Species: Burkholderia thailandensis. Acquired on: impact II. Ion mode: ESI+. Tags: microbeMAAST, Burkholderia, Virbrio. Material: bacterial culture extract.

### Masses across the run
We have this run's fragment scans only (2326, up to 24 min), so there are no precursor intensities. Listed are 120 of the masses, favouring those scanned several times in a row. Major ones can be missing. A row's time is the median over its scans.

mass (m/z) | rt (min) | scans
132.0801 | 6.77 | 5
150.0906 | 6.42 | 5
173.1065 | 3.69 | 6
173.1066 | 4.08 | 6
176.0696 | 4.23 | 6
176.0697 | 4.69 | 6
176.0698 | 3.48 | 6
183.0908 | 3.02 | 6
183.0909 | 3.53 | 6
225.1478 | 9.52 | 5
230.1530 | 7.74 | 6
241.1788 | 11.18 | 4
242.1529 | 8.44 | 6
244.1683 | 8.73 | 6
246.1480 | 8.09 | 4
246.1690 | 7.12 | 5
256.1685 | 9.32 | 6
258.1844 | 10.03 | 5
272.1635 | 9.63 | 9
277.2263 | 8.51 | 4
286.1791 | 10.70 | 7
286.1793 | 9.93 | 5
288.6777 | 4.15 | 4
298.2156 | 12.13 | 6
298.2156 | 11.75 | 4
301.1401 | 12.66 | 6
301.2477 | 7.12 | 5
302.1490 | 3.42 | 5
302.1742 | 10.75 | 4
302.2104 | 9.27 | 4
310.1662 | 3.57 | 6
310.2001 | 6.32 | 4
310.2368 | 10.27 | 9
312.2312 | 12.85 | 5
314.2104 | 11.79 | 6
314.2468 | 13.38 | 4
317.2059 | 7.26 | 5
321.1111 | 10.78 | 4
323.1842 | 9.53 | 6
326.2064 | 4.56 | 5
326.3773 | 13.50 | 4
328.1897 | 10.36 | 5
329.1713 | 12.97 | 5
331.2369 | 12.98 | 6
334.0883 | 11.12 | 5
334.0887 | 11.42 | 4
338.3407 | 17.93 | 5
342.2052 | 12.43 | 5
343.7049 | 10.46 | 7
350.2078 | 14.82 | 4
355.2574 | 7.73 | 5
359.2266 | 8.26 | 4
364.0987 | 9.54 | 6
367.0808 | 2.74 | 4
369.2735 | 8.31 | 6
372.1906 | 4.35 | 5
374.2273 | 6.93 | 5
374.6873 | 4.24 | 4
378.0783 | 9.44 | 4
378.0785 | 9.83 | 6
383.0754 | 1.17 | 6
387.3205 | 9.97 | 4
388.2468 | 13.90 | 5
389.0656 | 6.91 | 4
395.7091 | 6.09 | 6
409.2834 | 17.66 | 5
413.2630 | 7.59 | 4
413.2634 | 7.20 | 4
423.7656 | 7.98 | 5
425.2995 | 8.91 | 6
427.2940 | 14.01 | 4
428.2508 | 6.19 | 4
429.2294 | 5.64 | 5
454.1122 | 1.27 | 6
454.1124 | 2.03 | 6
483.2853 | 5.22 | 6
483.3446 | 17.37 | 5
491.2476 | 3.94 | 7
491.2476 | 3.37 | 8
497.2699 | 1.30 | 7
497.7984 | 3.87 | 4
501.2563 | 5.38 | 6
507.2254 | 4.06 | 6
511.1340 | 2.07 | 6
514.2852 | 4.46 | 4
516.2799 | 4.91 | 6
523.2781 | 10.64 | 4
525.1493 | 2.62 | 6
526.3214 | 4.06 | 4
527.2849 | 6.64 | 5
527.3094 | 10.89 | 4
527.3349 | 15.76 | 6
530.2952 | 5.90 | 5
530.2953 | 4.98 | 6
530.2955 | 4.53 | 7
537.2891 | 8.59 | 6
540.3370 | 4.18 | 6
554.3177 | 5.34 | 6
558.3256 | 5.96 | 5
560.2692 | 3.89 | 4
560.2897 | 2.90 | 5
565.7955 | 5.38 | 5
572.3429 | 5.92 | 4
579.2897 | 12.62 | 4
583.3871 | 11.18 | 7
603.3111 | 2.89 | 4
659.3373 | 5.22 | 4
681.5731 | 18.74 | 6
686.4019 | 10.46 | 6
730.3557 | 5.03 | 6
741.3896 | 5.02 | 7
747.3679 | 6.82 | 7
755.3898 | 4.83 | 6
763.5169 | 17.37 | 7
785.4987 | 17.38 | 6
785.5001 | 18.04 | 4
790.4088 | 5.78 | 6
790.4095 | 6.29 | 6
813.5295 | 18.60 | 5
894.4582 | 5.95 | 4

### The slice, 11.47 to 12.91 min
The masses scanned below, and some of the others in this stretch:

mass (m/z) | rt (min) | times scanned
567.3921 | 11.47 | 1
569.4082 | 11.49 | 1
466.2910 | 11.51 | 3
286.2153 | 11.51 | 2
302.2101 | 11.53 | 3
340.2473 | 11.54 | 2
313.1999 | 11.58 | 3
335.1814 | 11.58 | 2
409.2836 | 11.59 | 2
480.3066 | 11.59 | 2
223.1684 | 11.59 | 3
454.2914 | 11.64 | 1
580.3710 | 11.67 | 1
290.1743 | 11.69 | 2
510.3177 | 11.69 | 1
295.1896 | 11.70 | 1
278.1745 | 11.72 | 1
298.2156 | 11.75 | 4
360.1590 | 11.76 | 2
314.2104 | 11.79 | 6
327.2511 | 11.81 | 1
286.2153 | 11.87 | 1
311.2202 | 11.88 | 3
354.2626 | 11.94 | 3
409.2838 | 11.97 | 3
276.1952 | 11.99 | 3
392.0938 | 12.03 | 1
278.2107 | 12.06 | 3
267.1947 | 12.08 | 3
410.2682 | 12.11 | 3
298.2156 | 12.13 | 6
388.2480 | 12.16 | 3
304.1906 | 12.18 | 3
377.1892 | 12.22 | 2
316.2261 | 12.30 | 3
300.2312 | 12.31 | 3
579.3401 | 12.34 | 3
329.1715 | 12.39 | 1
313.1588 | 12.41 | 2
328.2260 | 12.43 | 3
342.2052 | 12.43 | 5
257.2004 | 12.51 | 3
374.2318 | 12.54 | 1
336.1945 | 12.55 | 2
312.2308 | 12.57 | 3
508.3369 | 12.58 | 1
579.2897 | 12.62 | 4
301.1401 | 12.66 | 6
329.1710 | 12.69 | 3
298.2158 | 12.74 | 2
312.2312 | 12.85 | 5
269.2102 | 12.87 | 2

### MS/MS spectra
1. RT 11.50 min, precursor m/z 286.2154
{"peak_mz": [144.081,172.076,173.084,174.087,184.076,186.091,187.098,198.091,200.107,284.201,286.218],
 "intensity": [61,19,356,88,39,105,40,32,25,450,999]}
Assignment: Likely HMNQ, CCCCCCCCCc1[nH]c2ccccc2c(=O)c1C (C19H27NO, [M+H]+).

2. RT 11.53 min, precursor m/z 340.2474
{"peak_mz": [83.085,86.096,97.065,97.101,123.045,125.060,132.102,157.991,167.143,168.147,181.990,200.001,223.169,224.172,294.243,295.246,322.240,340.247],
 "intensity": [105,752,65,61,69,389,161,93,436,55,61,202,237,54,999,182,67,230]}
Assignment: C19H34NO4+; most likely C19H33NO4 as [M+H]+. No structure assigned. Confidence 0.85. Class: Carboxylic acids and derivatives.
Annotated peaks: 340.247: precursor; 294.243: C18H32NO2+ loss of CH2O2; 223.169: C14H23O2+; 167.143: C11H19O+; 132.102: C6H14NO2+; 125.060: C7H9O2+; 123.045: C7H7O2+; 97.101: C7H13+; 97.065: C6H9O+; 86.096: C5H12N+; 83.085: C6H11+

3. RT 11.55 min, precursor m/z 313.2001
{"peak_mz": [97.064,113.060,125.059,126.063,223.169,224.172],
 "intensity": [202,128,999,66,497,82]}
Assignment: C17H29O5+; most likely C17H28O5 as [M+H]+. No structure assigned. Confidence 0.73.
Annotated peaks: 223.169: C14H23O2+ loss of C3H6O3; 125.059: C7H9O2+; 113.060: C6H9O2+; 97.064: C6H9O+

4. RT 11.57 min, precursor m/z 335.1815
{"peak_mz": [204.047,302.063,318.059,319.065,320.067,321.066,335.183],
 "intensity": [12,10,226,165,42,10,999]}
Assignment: Comes out with scan 3, and the two masses fit one molecule, C17H28O5, as [M+H]+ there and [M+Na]+ here. So this ion is probably C17H28NaO5+.

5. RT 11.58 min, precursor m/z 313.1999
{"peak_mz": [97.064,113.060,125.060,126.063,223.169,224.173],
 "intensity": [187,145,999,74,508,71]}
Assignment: C17H29O5+; most likely C17H28O5 as [M+H]+. No structure assigned. Confidence 0.73.
Annotated peaks: 223.169: C14H23O2+ loss of C3H6O3; 125.060: C7H9O2+; 113.060: C6H9O2+; 97.064: C6H9O+

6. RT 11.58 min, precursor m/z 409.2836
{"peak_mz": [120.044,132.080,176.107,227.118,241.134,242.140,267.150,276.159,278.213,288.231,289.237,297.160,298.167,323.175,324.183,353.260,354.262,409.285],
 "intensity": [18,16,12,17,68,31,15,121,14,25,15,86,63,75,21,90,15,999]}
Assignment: C26H37N2O2+; most likely C26H36N2O2 as [M+H]+. No structure assigned. Confidence 0.73.
Annotated peaks: 409.285: precursor; 324.183: C20H24N2O2+•; 323.175: C20H23N2O2+ loss of C6H14; 298.167: C18H22N2O2+•; 297.160: C18H21N2O2+; 288.231: C19H30NO+; 241.134: C15H17N2O+; 227.118: C14H15N2O+; 176.107: C11H14NO+; 132.080: C9H10N+; 120.044: C7H6NO+

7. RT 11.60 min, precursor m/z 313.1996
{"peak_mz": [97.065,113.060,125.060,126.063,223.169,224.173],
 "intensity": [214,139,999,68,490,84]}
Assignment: C17H29O5+; most likely C17H28O5 as [M+H]+. No structure assigned. Confidence 0.73.
Annotated peaks: 223.169: C14H23O2+ loss of C3H6O3; 125.060: C7H9O2+; 113.060: C6H9O2+; 97.065: C6H9O+

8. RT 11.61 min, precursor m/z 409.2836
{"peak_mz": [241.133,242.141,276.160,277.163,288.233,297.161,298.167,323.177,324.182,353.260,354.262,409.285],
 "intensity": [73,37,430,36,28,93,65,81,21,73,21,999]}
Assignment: Tentative composition C26H37N2O2+. This scan alone may not settle the call.

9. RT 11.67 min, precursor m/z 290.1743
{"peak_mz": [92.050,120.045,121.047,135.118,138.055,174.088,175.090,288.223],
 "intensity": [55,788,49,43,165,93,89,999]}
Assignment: Tentative composition C17H24NO3+.

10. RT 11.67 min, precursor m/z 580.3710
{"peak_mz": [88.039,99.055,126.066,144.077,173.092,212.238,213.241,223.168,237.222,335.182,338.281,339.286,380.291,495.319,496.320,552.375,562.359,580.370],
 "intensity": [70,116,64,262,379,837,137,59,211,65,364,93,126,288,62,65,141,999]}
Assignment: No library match. No confident formula. By mass alone: 173.092 C7H13N2O3+, 144.077 C5H10N3O2+, 126.066 C5H8N3O+, 99.055 C4H7N2O+, 88.039 C3H6NO2+.

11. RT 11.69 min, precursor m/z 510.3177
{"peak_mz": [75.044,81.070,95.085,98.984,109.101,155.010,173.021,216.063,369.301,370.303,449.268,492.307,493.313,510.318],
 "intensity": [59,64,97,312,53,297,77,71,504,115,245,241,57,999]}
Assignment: C24H49NO8P+; most likely C24H48NO8P as [M+H]+. No structure assigned. Confidence 0.78. Class: Glycerophospholipids.
Annotated peaks: 510.318: precursor; 492.307: C24H47NO7P+ loss of H2O; 369.301: C22H41O4+; 216.063: C5H15NO6P+; 173.021: C3H10O6P+; 155.010: C3H8O5P+; 109.101: C8H13+; 98.984: H4O4P+; 95.085: C7H11+; 81.070: C6H9+; 75.044: C3H7O2+

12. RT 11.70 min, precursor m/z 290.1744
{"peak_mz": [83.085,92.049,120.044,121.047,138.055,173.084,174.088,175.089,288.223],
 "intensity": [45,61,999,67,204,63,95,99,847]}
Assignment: Tentative composition C17H24NO3+. Confidence 0.81.
Annotated peaks: 138.055: C7H8NO2+; 120.044: C7H6NO+; 92.049: C6H6N+; 83.085: C6H11+

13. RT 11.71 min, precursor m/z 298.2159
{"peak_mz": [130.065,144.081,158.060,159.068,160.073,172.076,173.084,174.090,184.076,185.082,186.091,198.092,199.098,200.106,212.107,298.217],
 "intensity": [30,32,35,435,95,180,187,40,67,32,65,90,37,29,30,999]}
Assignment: Tentatively CCCCCCCCC=CCc1cc(=O)c2ccccc2[nH]1 or a related isomer (C20H27NO, [M+H]+). Confidence 0.52. Class: Quinolines and derivatives.
Annotated peaks: 298.217: precursor; 212.107: C14H14NO+ loss of C6H14; 200.106: C13H14NO+ loss of C7H14; 198.092: C13H12NO+; 186.091: C12H12NO+; 184.076: C12H10NO+; 173.084: C11H11NO+•; 172.076: C11H10NO+; 159.068: C10H9NO+•; 158.060: C10H8NO+; 144.081: C10H10N+; 130.065: C9H8N+

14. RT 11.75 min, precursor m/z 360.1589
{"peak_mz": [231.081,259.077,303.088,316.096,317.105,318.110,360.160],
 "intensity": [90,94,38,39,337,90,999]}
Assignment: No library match. Ranked ion formulas (unconfirmed): C20H23FNO4+ 0.70. The first would be C20H22FNO4 as [M+H]+.

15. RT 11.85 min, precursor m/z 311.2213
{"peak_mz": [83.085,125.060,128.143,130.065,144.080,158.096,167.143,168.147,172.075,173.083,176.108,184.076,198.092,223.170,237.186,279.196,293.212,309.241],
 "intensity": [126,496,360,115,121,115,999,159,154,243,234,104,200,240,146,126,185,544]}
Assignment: C18H31O4+; most likely C18H30O4 as [M+H]+. No structure assigned.

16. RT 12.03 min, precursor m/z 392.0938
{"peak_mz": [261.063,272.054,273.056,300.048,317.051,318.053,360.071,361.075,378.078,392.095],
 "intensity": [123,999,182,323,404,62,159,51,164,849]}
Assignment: Tentative composition C22H18NO4S+. Confidence 0.50.
Chance of each structure for C22H17NO4S [M+H]+: COC(=O)C(C(=O)OC)c1cc2ccccc2cc1-c1nc2ccccc2s1 0.09; dimethyl 1-dibenzothiophen-3-ylazepine-2,3-dicarboxylate, COC(=O)C1=C(C(=O)OC)N(c2ccc3c(c2)sc2ccccc23)C=CC=C1 0.08; other 0.83
Annotated peaks: 392.095: precursor; 378.078: C21H16NO4S+ loss of CH2; 317.051: C19H11NO2S+•; 300.048: C19H10NOS+ loss of C3H8O3; 272.054: C18H10NS+

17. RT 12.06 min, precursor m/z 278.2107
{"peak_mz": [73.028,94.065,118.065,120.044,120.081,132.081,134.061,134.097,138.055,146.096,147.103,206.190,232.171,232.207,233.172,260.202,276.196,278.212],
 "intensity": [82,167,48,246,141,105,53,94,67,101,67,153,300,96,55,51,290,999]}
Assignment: C17H28NO2+; most likely C17H27NO2 as [M+H]+. No structure assigned. Confidence 0.92.
Chance of each structure for C17H27NO2 [M+H]+: CCCCCCCCNc1ccc(C(=O)CCO)cc1 (in silico) 0.06; 4-decyl-1-methylpyridin-1-ium-3-carboxylate, CCCCCCCCCCc1cc[n+](C)cc1C(=O)[O-] 0.04; other 0.90
Annotated peaks: 278.212: precursor; 260.202: C17H26NO+ loss of H2O; 232.207: C16H26N+ loss of CH2O2; 206.190: C14H24N+ loss of C3H4O2; 146.096: C10H12N+; 138.055: C7H8NO2+; 134.097: C9H12N+; 134.061: C8H8NO+; 132.081: C9H10N+; 120.081: C8H10N+; 120.044: C7H6NO+; 118.065: C8H8N+; 94.065: C6H8N+; 73.028: C3H5O2+

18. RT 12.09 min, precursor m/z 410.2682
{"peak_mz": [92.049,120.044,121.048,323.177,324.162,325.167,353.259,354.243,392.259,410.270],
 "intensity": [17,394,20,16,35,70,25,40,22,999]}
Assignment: Tentative composition C26H36NO3+. Confidence 0.60.
Annotated peaks: 410.270: precursor; 392.259: C26H34NO2+ loss of H2O; 354.243: C23H32NO2+ loss of C3H4O; 325.167: C20H23NO3+•; 120.044: C7H6NO+; 92.049: C6H6N+

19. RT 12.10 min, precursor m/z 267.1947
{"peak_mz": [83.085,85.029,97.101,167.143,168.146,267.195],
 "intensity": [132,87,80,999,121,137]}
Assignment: C16H27O3+; most likely C16H26O3 as [M+H]+. No structure assigned. Confidence 0.72.
Annotated peaks: 267.195: precursor; 167.143: C11H19O+; 97.101: C7H13+; 85.029: C4H5O2+; 83.085: C6H11+

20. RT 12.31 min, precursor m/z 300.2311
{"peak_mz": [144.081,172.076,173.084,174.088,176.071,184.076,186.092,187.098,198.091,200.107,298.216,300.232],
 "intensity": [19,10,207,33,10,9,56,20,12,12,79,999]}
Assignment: C20H30NO+; most likely C20H29NO as [M+H]+. No structure assigned. Confidence 0.99. Class: Quinolines and derivatives.
Chance of each structure for C20H29NO [M+H]+: 2-decyl-3-methyl-1H-quinolin-4-one, CCCCCCCCCCc1[nH]c2ccccc2c(=O)c1C (in silico) 0.19; 2-Undecyl-4(1H)-quinolinone, CCCCCCCCCCCc1cc(=O)c2ccccc2[nH]1 0.04; CCCCCCCCCCc1cc(OC)c2ccccc2n1 0.04; 2-(6,7-dimethyloctyl)-3-methyl-1H-quinolin-4-one, Cc1c(CCCCCC(C)C(C)C)[nH]c2ccccc2c1=O 0.04; 1-methyl-2-n-decylquinolin-4(1h)-one, CCCCCCCCCCc1cc(=O)c2ccccc2n1C 0.03; other 0.66
Annotated peaks: 300.232: precursor; 200.107: C13H14NO+; 186.092: C12H12NO+; 173.084: C11H11NO+•; 172.076: C11H10NO+; 144.081: C10H10N+

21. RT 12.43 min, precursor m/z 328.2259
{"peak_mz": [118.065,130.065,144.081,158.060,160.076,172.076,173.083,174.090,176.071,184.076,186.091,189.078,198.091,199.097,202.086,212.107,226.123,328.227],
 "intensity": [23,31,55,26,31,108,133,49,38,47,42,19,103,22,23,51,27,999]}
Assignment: C21H30NO2+ fits the precursor's mass; [M+H]+ of C21H29NO2. Structure not assigned.
Annotated peaks: 328.227: precursor; 226.123: C15H16NO+; 212.107: C14H14NO+; 202.086: C12H12NO2+; 198.091: C13H12NO+; 189.078: C11H11NO2+•; 186.091: C12H12NO+; 184.076: C12H10NO+; 176.071: C10H10NO2+; 174.090: C11H12NO+; 173.083: C11H11NO+•; 172.076: C11H10NO+; 160.076: C10H10NO+; 158.060: C10H8NO+; 144.081: C10H10N+; 130.065: C9H8N+; 118.065: C8H8N+

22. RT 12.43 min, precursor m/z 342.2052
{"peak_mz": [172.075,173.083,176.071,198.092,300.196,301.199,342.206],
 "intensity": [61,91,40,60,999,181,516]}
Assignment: Composition C21H28NO3+; not identified further. Confidence 0.94. Class: Quinolines and derivatives.
Annotated peaks: 342.206: precursor; 300.196: C19H26NO2+ loss of C2H2O; 198.092: C13H12NO+; 176.071: C10H10NO2+; 172.075: C11H10NO+

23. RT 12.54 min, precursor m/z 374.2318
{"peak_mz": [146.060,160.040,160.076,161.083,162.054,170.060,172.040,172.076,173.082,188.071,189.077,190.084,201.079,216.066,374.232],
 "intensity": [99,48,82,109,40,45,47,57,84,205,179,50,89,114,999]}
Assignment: Composition C22H32NO4+; not identified further. Confidence 0.97.
Annotated peaks: 374.232: precursor; 216.066: C12H10NO3+; 201.079: C12H11NO2+•; 189.077: C11H11NO2+•; 188.071: C11H10NO2+; 173.082: C11H11NO+•; 172.076: C11H10NO+; 172.040: C10H6NO2+; 170.060: C11H8NO+; 162.054: C9H8NO2+; 161.083: C10H11NO+•; 160.076: C10H10NO+; 160.040: C9H6NO2+; 146.060: C9H8NO+

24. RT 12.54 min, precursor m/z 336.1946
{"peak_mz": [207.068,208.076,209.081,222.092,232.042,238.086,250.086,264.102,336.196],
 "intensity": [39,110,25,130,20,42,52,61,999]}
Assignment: Composition C22H26NO2+; not identified further. Confidence 0.95.
Annotated peaks: 336.196: precursor; 264.102: C17H14NO2+ loss of C5H12; 250.086: C16H12NO2+ loss of C6H14; 238.086: C15H12NO2+ loss of C7H14; 222.092: C15H12NO+; 208.076: C14H10NO+; 207.068: C14H9NO+•

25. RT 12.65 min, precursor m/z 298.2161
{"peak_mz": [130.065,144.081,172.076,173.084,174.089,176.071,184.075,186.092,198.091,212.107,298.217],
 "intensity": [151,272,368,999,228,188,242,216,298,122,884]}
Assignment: C20H28NO+; most likely C20H27NO as [M+H]+. No structure assigned. Confidence 0.95. Class: Quinolines and derivatives.
Chance of each structure for C20H27NO [M+H]+: 2-dec-2-enyl-3-methyl-1H-quinolin-4-one, CCCCCCCC=CCc1[nH]c2ccccc2c(=O)c1C (in silico) 0.08; 3-ethyl-2-non-2-enyl-1H-quinolin-4-one, CCCCCCC=CCc1[nH]c2ccccc2c(=O)c1CC 0.07; 1,3-dimethyl-2-[(E)-non-2-enyl]quinolin-4-one, CCCCCCC=CCc1c(C)c(=O)c2ccccc2n1C 0.04; other 0.81
Annotated peaks: 298.217: precursor; 212.107: C14H14NO+ loss of C6H14; 198.091: C13H12NO+; 186.092: C12H12NO+; 184.075: C12H10NO+; 173.084: C11H11NO+•; 172.076: C11H10NO+; 144.081: C10H10N+; 130.065: C9H8N+

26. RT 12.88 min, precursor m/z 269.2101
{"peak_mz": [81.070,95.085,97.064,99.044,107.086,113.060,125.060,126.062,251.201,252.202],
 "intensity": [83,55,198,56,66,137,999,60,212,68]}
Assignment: Composition C16H29O3+; not identified further. Confidence 0.99.
Annotated peaks: 251.201: C16H27O2+ loss of H2O; 125.060: C7H9O2+; 113.060: C6H9O2+; 107.086: C8H11+; 99.044: C5H7O2+; 97.064: C6H9O+; 95.085: C7H11+; 81.070: C6H9+

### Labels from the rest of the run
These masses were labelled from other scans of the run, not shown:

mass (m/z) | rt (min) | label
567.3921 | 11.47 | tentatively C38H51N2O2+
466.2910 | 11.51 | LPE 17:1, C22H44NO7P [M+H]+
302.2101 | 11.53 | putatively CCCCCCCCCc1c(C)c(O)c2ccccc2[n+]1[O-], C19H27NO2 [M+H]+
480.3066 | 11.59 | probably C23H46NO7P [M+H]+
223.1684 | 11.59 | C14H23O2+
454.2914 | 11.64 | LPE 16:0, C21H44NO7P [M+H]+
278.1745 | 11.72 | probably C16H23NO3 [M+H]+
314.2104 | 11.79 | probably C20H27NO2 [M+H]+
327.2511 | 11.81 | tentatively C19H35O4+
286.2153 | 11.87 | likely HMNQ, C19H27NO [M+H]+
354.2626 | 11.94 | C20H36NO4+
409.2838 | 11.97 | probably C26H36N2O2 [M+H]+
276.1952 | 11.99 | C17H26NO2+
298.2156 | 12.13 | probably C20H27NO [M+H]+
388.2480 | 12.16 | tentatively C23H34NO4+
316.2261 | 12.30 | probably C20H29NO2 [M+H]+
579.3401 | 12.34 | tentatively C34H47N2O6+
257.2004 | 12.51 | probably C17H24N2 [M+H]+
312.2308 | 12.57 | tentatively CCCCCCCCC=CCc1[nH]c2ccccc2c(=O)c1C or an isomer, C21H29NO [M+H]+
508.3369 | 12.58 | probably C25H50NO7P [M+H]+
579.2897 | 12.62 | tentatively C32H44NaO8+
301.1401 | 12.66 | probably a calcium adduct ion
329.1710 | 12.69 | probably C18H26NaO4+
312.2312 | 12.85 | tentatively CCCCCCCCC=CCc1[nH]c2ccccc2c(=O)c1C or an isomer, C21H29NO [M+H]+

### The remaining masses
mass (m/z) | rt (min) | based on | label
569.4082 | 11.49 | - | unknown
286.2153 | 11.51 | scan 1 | likely HMNQ, C19H27NO [M+H]+
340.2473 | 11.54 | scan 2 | probably C19H33NO4 [M+H]+
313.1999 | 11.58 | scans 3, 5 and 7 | probably C17H28O5 [M+H]+
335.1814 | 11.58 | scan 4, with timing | probably [M+Na]+ of the molecule that gives 313.1999 (C17H28O5)
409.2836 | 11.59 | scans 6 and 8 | probably C26H36N2O2 [M+H]+
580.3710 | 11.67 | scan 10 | unknown
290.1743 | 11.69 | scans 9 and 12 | tentatively C17H24NO3+
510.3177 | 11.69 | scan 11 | probably C24H48NO8P [M+H]+
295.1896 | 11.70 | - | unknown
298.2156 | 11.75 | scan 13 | tentatively CCCCCCCCC=CCc1cc(=O)c2ccccc2[nH]1 or an isomer, C20H27NO [M+H]+
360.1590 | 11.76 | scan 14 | unknown
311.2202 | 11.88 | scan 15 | probably C18H30O4 [M+H]+
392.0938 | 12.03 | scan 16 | tentatively C22H18NO4S+
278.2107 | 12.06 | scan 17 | probably C17H27NO2 [M+H]+
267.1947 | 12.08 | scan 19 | probably C16H26O3 [M+H]+
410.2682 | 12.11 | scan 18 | tentatively C26H36NO3+
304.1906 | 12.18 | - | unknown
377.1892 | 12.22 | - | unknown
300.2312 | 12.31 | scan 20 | probably C20H29NO [M+H]+
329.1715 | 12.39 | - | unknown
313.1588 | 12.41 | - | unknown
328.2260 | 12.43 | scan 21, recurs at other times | probably C21H29NO2 [M+H]+ (perhaps background, or a peak's tail)
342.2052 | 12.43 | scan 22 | C21H28NO3+
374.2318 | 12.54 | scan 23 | C22H32NO4+
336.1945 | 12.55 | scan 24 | C22H26NO2+
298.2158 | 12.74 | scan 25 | probably C20H27NO [M+H]+
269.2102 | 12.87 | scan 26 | C16H29O3+

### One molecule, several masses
- At 11.58 min, 2 masses probably come from one molecule, C17H28O5: 313.1999 [M+H]+ and 335.1814 [M+Na]+.